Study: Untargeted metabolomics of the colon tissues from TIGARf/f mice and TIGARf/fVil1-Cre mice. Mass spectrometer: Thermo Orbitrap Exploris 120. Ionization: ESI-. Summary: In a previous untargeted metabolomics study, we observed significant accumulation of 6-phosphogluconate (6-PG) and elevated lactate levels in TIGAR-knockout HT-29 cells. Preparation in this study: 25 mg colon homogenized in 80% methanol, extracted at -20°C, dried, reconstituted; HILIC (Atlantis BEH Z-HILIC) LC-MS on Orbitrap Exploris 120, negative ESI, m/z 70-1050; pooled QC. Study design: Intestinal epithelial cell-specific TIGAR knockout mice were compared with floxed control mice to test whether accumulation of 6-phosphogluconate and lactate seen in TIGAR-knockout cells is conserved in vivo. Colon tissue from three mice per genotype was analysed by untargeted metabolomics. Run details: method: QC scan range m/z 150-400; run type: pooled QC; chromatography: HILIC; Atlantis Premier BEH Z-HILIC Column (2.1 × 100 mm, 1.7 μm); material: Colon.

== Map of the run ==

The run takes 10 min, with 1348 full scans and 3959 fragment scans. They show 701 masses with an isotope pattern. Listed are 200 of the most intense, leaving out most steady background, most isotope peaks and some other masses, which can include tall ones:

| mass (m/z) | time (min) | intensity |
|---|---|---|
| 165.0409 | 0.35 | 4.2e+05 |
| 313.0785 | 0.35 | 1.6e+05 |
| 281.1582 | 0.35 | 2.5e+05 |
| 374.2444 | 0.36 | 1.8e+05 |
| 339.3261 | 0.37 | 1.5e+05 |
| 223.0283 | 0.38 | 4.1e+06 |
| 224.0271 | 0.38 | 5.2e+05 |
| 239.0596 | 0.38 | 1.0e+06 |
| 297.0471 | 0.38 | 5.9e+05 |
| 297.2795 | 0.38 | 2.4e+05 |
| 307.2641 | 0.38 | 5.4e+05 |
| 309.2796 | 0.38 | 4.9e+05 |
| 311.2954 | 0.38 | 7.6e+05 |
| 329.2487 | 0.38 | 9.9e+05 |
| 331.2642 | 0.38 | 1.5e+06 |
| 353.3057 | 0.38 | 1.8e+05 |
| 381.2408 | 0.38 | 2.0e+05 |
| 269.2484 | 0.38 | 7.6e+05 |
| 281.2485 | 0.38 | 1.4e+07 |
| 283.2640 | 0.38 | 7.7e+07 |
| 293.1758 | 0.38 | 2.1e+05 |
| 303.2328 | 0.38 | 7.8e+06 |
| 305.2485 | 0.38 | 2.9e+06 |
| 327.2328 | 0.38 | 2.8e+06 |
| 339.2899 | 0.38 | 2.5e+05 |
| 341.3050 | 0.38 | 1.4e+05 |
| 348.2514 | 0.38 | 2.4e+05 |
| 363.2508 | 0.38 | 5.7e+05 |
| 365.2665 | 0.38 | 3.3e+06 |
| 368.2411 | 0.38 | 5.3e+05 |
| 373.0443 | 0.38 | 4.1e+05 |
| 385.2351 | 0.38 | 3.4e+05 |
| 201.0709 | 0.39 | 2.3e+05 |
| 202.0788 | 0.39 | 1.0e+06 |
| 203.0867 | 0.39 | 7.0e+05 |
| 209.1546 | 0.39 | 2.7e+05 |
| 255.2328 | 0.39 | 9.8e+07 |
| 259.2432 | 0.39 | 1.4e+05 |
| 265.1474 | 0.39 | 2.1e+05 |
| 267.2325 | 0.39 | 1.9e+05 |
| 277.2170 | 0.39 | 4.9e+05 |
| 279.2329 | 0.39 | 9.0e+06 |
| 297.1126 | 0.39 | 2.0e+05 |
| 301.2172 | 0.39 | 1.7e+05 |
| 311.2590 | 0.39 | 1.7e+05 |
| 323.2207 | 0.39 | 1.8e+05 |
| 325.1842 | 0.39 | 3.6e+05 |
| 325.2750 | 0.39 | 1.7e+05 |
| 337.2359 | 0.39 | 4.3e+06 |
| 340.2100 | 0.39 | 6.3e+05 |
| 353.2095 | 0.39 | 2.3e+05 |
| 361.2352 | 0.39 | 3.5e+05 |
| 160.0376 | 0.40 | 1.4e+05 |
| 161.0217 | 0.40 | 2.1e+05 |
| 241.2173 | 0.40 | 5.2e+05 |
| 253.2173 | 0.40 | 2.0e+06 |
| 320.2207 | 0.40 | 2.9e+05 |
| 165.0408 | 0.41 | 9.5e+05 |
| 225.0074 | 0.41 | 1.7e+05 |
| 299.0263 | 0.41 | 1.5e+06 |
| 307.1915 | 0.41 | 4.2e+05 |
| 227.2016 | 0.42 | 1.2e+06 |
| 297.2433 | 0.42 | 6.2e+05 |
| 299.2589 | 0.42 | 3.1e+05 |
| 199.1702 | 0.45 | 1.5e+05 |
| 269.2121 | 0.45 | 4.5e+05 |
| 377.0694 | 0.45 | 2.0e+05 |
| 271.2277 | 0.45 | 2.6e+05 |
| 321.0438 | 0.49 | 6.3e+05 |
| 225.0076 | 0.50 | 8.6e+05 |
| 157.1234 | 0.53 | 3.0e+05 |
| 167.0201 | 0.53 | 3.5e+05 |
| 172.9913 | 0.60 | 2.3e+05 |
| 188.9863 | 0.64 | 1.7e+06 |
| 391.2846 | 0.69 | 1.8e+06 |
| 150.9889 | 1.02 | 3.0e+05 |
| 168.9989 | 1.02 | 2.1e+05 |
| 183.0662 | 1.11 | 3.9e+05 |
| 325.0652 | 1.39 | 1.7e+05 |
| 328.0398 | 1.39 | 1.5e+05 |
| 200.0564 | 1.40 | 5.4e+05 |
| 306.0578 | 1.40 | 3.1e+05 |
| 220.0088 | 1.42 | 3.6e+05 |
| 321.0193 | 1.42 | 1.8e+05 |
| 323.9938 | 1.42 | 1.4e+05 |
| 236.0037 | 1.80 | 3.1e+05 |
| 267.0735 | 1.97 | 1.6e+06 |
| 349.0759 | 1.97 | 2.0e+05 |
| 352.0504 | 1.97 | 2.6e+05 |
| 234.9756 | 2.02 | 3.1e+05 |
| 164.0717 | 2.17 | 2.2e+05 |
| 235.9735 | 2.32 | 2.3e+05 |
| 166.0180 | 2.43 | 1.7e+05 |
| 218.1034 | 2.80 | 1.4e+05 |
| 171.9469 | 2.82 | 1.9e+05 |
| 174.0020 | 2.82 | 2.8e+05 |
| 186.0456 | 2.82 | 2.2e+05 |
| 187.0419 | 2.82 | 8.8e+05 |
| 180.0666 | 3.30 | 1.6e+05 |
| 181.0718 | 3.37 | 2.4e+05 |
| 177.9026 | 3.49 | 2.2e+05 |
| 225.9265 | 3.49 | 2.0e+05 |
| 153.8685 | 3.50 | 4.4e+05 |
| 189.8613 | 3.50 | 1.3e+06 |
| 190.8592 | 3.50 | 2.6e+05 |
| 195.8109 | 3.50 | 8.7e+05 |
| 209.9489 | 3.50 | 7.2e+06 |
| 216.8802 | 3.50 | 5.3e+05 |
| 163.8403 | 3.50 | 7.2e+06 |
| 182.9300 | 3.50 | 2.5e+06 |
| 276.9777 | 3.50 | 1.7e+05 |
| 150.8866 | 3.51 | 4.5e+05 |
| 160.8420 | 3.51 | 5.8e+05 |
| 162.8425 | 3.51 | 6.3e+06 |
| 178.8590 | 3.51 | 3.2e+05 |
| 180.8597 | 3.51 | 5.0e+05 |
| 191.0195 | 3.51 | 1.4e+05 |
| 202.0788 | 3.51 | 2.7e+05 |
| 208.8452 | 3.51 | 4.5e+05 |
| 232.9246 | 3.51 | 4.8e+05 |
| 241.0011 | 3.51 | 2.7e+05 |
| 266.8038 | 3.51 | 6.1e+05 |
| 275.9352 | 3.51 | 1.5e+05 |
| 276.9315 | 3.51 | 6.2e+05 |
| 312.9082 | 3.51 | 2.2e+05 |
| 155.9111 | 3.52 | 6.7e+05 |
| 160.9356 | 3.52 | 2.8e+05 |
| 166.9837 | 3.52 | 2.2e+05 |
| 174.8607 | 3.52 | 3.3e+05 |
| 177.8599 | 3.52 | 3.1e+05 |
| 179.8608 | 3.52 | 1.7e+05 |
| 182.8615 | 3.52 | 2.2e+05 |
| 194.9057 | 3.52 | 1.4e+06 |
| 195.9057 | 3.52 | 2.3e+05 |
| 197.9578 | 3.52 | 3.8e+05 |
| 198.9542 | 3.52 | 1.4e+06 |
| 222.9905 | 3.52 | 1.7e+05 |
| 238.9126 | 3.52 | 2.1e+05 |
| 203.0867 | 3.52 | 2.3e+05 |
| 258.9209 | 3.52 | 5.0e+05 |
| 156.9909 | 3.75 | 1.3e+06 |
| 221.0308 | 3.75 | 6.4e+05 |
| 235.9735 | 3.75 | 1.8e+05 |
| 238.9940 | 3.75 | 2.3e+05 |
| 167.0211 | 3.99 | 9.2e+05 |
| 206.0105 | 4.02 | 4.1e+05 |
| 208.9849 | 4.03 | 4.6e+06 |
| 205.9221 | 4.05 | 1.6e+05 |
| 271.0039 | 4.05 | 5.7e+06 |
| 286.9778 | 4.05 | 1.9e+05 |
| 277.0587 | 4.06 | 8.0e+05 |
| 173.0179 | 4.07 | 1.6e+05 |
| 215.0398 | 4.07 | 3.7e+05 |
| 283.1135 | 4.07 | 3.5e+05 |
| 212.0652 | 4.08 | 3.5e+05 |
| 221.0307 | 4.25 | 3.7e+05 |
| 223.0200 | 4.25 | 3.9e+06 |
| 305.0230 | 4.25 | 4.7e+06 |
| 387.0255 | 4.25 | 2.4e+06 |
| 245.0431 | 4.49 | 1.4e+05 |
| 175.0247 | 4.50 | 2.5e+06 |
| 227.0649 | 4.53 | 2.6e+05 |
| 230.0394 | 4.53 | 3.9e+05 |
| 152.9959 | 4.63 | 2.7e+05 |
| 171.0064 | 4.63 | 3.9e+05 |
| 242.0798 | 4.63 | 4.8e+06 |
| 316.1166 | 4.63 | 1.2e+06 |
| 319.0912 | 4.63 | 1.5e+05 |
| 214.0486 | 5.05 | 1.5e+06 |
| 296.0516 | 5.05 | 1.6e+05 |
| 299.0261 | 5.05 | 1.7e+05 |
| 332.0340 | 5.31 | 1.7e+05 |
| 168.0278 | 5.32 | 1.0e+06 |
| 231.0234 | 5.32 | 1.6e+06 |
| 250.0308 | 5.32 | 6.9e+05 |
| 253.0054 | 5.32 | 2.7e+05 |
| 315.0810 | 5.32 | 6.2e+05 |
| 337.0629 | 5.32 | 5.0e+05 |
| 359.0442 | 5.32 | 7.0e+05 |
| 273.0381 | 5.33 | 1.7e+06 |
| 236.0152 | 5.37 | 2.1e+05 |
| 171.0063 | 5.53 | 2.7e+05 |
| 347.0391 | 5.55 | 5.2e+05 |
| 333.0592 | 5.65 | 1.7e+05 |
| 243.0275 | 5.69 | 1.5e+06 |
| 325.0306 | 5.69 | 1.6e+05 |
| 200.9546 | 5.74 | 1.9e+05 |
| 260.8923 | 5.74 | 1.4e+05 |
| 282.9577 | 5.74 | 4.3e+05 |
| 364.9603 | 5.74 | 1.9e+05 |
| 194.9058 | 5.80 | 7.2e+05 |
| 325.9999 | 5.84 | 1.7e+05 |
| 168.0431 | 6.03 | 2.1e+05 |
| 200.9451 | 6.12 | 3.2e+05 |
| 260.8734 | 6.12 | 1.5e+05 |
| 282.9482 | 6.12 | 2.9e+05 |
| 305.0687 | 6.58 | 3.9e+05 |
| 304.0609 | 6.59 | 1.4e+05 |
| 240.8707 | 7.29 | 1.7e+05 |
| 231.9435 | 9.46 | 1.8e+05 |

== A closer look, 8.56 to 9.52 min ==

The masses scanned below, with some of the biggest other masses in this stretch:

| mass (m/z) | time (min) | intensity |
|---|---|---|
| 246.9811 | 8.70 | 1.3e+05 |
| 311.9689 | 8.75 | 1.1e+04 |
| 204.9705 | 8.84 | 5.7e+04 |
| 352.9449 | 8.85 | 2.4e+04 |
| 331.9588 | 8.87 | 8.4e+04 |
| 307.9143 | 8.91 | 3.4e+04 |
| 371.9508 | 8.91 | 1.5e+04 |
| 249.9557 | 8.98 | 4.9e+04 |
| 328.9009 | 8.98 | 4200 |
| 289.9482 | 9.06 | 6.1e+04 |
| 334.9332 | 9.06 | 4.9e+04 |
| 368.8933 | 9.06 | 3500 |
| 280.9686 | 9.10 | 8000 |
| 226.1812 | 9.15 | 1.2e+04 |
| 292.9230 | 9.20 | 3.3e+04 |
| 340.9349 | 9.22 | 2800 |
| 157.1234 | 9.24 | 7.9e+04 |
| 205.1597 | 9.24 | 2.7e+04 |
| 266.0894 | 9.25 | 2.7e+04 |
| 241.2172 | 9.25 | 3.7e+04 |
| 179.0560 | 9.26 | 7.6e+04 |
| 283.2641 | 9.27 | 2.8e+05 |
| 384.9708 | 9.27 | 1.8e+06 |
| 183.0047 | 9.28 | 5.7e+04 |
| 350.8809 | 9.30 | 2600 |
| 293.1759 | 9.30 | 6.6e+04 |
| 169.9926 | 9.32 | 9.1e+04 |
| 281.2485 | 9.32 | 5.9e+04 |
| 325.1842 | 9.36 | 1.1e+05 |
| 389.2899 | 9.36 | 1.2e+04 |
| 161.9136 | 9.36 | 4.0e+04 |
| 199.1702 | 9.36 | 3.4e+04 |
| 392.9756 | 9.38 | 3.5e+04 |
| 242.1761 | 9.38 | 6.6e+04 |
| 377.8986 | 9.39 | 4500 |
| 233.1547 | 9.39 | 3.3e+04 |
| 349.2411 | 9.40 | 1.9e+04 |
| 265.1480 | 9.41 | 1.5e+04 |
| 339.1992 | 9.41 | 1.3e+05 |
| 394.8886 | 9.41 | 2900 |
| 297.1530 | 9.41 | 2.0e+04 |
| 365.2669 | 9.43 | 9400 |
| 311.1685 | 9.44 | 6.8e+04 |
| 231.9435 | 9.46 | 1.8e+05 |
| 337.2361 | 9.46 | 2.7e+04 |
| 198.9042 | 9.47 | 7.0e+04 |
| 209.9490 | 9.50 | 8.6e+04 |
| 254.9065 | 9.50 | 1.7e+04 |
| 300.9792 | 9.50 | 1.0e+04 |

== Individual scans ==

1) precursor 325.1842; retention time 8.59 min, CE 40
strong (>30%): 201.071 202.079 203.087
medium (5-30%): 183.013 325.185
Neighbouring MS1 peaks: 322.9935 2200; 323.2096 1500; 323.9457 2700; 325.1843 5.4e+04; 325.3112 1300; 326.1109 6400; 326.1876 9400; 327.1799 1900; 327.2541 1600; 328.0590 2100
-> Formula candidates: C19H22FN4-, score 0.12. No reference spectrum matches.

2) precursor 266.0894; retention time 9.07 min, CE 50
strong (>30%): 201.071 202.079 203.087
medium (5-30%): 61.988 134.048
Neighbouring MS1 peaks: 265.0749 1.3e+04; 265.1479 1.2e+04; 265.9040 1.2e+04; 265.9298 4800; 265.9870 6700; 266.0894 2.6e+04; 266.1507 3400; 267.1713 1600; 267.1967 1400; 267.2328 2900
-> Tentative composition C10H12N5O4-. Some main peaks are unassigned, so the spectrum may be mixed. The spectrum may be mixed.

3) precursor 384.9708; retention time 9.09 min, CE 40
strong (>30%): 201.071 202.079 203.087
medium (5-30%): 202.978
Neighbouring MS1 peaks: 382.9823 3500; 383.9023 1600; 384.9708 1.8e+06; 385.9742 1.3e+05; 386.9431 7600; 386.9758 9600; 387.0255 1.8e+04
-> Formula candidates: C16H11Cl2O5S-, score 0.17. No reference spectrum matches.

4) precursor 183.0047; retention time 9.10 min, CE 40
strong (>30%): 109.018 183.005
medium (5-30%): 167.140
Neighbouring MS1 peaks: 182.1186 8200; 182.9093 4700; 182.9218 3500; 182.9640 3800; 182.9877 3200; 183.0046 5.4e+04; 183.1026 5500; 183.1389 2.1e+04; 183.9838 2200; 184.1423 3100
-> Likely formula C6H4N2O5 ([M-H]-, ion C6H3N2O5-). A better scan would help confirm this.
Annotated peaks: 109.018 C5H3NO2-•; 183.005 precursor
Possible structures for C6H4N2O5 [M-H]- (probability): 2,4-Dinitrophenol, O=[N+]([O-])c1ccc(O)c([N+](=O)[O-])c1: 0.14; 2,6-dinitrophenol, O=[N+]([O-])c1cccc([N+](=O)[O-])c1O: 0.06; 2,3-Dinitrophenol, O=[N+]([O-])c1cccc(O)c1[N+](=O)[O-]: 0.05; 2,5-dinitrophenol, O=[N+]([O-])c1ccc([N+](=O)[O-])c(O)c1: 0.04; 1,3-dinitro-7-oxabicyclo[4.1.0]hepta-2,4-diene, O=[N+]([O-])C1=CC2([N+](=O)[O-])OC2C=C1: 0.03; other: 0.68

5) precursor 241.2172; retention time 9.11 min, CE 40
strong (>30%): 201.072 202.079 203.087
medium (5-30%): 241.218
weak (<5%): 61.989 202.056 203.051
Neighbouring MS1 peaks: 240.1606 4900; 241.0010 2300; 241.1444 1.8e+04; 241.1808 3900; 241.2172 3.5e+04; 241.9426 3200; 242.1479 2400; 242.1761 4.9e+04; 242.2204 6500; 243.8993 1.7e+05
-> Composition C15H29O2-; not identified further. Some main peaks are unassigned, so the spectrum may be mixed.

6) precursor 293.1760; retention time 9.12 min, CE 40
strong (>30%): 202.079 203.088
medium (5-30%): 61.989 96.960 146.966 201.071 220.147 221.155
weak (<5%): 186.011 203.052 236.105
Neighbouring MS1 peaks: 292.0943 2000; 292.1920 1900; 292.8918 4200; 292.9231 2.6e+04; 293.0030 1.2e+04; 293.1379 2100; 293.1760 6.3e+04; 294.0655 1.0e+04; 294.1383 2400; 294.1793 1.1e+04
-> Tentative composition C17H25O4-. Some main peaks are unassigned, so the spectrum may be mixed.

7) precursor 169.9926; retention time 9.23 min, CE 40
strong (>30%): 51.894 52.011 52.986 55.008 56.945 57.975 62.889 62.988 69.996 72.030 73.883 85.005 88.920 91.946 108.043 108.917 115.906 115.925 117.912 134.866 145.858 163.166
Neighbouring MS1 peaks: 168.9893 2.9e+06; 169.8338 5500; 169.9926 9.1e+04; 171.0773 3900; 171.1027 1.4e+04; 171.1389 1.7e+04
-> Reads as inorganic or metal-containing ion.

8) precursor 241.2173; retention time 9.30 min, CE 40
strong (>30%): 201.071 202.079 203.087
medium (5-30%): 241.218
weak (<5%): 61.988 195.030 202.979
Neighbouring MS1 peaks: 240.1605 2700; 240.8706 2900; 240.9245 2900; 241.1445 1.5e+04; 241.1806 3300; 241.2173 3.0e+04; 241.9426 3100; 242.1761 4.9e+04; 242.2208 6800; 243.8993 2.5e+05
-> Composition C15H29O2-; not identified further. Some main peaks are unassigned, so the spectrum may be mixed. The spectrum may be mixed.

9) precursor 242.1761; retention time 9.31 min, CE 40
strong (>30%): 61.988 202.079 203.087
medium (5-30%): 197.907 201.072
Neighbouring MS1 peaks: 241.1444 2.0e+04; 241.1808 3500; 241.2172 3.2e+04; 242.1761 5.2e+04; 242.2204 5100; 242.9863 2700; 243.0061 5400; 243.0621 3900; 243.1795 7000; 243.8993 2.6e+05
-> Tentative composition C13H24NO3-. Some main peaks are unassigned, so the spectrum may be mixed.

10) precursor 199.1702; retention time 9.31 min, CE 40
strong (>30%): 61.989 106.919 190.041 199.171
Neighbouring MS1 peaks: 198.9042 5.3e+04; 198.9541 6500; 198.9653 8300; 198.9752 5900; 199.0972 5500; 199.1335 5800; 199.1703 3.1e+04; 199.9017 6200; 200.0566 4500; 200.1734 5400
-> Tentative composition C12H23O2-. Some main peaks are unassigned, so the spectrum may be mixed. The spectrum may be mixed.

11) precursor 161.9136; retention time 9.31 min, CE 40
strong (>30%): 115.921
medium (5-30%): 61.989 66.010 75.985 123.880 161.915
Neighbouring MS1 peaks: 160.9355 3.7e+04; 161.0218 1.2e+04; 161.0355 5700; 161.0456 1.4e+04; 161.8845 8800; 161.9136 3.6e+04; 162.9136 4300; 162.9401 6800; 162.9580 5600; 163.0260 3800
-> Reads as inorganic or metal-containing ion.

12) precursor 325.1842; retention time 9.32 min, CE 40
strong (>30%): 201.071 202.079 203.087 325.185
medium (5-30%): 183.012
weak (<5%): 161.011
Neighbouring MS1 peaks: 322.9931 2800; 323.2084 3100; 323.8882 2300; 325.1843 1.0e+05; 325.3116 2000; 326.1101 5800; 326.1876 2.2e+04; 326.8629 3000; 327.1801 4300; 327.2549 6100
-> Formula candidates: C19H22FN4-, score 0.38. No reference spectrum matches.

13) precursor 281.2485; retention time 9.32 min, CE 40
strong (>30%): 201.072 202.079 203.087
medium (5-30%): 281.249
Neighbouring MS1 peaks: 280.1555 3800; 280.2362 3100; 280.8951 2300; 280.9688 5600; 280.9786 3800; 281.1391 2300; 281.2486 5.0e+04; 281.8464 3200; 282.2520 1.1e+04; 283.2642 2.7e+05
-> Composition C18H33O2-; not identified further. Some main peaks are unassigned, so the spectrum may be mixed.

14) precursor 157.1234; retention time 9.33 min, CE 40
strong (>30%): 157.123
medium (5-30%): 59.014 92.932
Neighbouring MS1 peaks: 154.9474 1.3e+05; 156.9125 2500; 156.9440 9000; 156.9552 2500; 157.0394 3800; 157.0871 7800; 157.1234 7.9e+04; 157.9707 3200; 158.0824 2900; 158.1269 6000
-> Composition C9H17O2-; not identified further. A better scan would help confirm this.
Annotated peaks: 59.014 C2H3O2- loss of C7H14; 157.123 precursor
Possible structures for C9H18O2 [M-H]- (probability): Heptyl acetate, CCCCCCCOC(C)=O: 0.20; other: 0.80

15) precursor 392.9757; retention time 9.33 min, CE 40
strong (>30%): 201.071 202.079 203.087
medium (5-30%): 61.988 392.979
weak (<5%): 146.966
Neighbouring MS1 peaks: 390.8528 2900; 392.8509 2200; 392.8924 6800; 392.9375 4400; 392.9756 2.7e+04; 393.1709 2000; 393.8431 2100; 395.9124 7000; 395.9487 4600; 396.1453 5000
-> Formula candidates: C18H11Cl2O4S-, score 0.34. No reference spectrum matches.

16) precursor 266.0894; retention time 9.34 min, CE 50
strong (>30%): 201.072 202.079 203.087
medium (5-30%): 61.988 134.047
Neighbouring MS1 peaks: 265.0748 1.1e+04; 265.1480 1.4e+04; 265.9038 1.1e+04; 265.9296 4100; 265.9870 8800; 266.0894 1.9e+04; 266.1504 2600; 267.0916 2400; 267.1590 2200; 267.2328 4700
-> Tentative composition C10H12N5O4-. Some main peaks are unassigned, so the spectrum may be mixed. The spectrum may be mixed.

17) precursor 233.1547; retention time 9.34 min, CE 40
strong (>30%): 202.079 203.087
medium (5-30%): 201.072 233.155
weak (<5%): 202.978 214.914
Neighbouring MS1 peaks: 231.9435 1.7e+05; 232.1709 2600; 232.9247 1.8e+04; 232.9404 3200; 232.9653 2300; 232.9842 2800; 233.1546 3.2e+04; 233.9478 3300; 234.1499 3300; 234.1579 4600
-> Tentative composition C15H21O2-. Some main peaks are unassigned, so the spectrum may be mixed.

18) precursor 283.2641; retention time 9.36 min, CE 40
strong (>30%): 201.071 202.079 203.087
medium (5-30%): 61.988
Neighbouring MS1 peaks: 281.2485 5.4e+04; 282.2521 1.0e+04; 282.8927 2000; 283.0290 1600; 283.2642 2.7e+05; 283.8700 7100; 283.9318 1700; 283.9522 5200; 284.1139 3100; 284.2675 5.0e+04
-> Composition C18H35O2-; not identified further. Some main peaks are unassigned, so the spectrum may be mixed.

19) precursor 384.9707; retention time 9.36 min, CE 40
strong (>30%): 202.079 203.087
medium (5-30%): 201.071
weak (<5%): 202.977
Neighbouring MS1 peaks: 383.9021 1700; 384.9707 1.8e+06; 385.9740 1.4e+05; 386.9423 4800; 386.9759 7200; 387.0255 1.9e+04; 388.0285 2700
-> Formula candidates: C16H11Cl2O5S-, score 0.17. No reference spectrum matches.

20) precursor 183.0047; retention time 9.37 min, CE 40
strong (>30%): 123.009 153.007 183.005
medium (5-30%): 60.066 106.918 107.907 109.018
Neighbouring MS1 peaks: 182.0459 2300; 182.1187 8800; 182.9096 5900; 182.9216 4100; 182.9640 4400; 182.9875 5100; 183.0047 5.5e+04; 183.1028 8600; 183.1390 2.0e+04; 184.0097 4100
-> Composition C6H3N2O5-; not identified further.

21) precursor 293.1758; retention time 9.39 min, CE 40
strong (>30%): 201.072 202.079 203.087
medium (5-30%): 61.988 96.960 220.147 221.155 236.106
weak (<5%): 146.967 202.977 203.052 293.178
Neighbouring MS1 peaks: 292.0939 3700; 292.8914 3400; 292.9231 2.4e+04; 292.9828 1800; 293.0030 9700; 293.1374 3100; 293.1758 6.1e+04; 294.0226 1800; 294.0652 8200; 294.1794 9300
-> Tentative composition C17H25O4-. Some main peaks are unassigned, so the spectrum may be mixed.

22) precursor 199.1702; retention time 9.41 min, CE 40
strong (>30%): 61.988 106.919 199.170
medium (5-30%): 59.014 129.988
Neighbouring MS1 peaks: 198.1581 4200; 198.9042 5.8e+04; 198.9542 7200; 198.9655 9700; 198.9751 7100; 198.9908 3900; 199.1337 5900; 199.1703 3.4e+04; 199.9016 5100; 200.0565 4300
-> Tentative composition C12H23O2-. Some main peaks are unassigned, so the spectrum may be mixed. The spectrum may be mixed.

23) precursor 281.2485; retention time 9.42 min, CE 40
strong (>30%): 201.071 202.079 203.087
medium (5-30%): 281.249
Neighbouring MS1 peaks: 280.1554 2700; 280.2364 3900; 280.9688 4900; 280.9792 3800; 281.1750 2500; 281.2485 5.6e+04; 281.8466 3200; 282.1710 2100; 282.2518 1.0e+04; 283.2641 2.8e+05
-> Composition C18H33O2-; not identified further. Some main peaks are unassigned, so the spectrum may be mixed.

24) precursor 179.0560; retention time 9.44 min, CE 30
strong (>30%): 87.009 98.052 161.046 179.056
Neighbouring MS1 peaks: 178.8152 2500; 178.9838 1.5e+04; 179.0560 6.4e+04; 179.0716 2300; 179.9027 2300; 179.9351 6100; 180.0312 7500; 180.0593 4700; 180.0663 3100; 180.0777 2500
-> Likely formula C6H12O6 ([M-H]-, ion C6H11O6-).
Annotated peaks: 87.009 C3H3O3- loss of C3H8O3; 161.046 C6H9O5- loss of H2O; 179.056 precursor
Possible structures for C6H12O6 [M-H]- (probability): myo-Inositol, OC1C(O)C(O)C(O)C(O)C1O: 0.34; 3-deoxy-arabino-hexonic acid, O=C(O)C(O)CC(O)C(O)CO: 0.05; other: 0.61

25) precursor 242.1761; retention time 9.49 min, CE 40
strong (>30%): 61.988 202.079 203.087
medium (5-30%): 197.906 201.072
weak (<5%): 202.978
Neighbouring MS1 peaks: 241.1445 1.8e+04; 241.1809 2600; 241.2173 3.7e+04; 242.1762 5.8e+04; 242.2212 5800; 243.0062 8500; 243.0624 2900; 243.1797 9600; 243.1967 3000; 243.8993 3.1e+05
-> Tentative composition C13H24NO3-. Some main peaks are unassigned, so the spectrum may be mixed.

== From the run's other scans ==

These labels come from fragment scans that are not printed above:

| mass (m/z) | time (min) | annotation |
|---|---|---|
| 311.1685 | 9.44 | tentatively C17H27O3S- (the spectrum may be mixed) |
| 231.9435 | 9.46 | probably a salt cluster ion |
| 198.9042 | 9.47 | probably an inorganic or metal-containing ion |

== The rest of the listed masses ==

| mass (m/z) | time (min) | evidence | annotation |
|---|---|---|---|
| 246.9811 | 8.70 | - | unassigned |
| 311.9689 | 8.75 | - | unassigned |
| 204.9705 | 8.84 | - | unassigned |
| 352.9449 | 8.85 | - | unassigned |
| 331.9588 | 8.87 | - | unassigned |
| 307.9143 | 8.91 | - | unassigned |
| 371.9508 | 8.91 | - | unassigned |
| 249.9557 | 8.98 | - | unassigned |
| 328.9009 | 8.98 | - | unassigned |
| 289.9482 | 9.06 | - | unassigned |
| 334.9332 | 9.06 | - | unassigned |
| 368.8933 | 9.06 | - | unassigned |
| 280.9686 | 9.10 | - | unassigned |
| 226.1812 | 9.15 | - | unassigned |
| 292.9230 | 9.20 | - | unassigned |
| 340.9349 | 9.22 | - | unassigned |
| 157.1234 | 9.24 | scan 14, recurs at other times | probably C9H17O2- (perhaps background, or a peak's tail) |
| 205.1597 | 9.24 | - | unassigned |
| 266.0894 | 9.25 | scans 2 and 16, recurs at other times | tentatively C10H12N5O4- (the spectrum may be mixed) (perhaps background, or a peak's tail) |
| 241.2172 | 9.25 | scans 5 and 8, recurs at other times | probably C15H29O2- (the spectrum may be mixed) (perhaps background, or a peak's tail) |
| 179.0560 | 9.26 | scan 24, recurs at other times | probably C6H12O6 [M-H]- (perhaps background, or a peak's tail) |
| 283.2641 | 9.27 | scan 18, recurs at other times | probably C18H35O2- (the spectrum may be mixed) (perhaps background, or a peak's tail) |
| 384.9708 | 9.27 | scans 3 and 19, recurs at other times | unassigned (perhaps background, or a peak's tail) |
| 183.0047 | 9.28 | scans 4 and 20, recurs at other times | probably C6H4N2O5 [M-H]- (perhaps background, or a peak's tail) |
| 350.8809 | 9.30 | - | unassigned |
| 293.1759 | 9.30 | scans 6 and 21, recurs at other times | tentatively C17H25O4- (the spectrum may be mixed) (perhaps background, or a peak's tail) |
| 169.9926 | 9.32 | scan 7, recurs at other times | probably an inorganic or metal-containing ion (perhaps background, or a peak's tail) |
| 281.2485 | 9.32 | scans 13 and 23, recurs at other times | probably C18H33O2- (the spectrum may be mixed) (perhaps background, or a peak's tail) |
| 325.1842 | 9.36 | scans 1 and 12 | unassigned |
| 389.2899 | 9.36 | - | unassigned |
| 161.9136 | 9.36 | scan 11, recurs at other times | probably an inorganic or metal-containing ion (perhaps background, or a peak's tail) |
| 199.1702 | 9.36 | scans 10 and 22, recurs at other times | tentatively C12H23O2- (the spectrum may be mixed) (perhaps background, or a peak's tail) |
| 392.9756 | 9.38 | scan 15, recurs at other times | unassigned (perhaps background, or a peak's tail) |
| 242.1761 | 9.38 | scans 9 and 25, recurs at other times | tentatively C13H24NO3- (the spectrum may be mixed) (perhaps background, or a peak's tail) |
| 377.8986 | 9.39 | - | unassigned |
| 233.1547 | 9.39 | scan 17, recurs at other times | tentatively C15H21O2- (the spectrum may be mixed) (perhaps background, or a peak's tail) |
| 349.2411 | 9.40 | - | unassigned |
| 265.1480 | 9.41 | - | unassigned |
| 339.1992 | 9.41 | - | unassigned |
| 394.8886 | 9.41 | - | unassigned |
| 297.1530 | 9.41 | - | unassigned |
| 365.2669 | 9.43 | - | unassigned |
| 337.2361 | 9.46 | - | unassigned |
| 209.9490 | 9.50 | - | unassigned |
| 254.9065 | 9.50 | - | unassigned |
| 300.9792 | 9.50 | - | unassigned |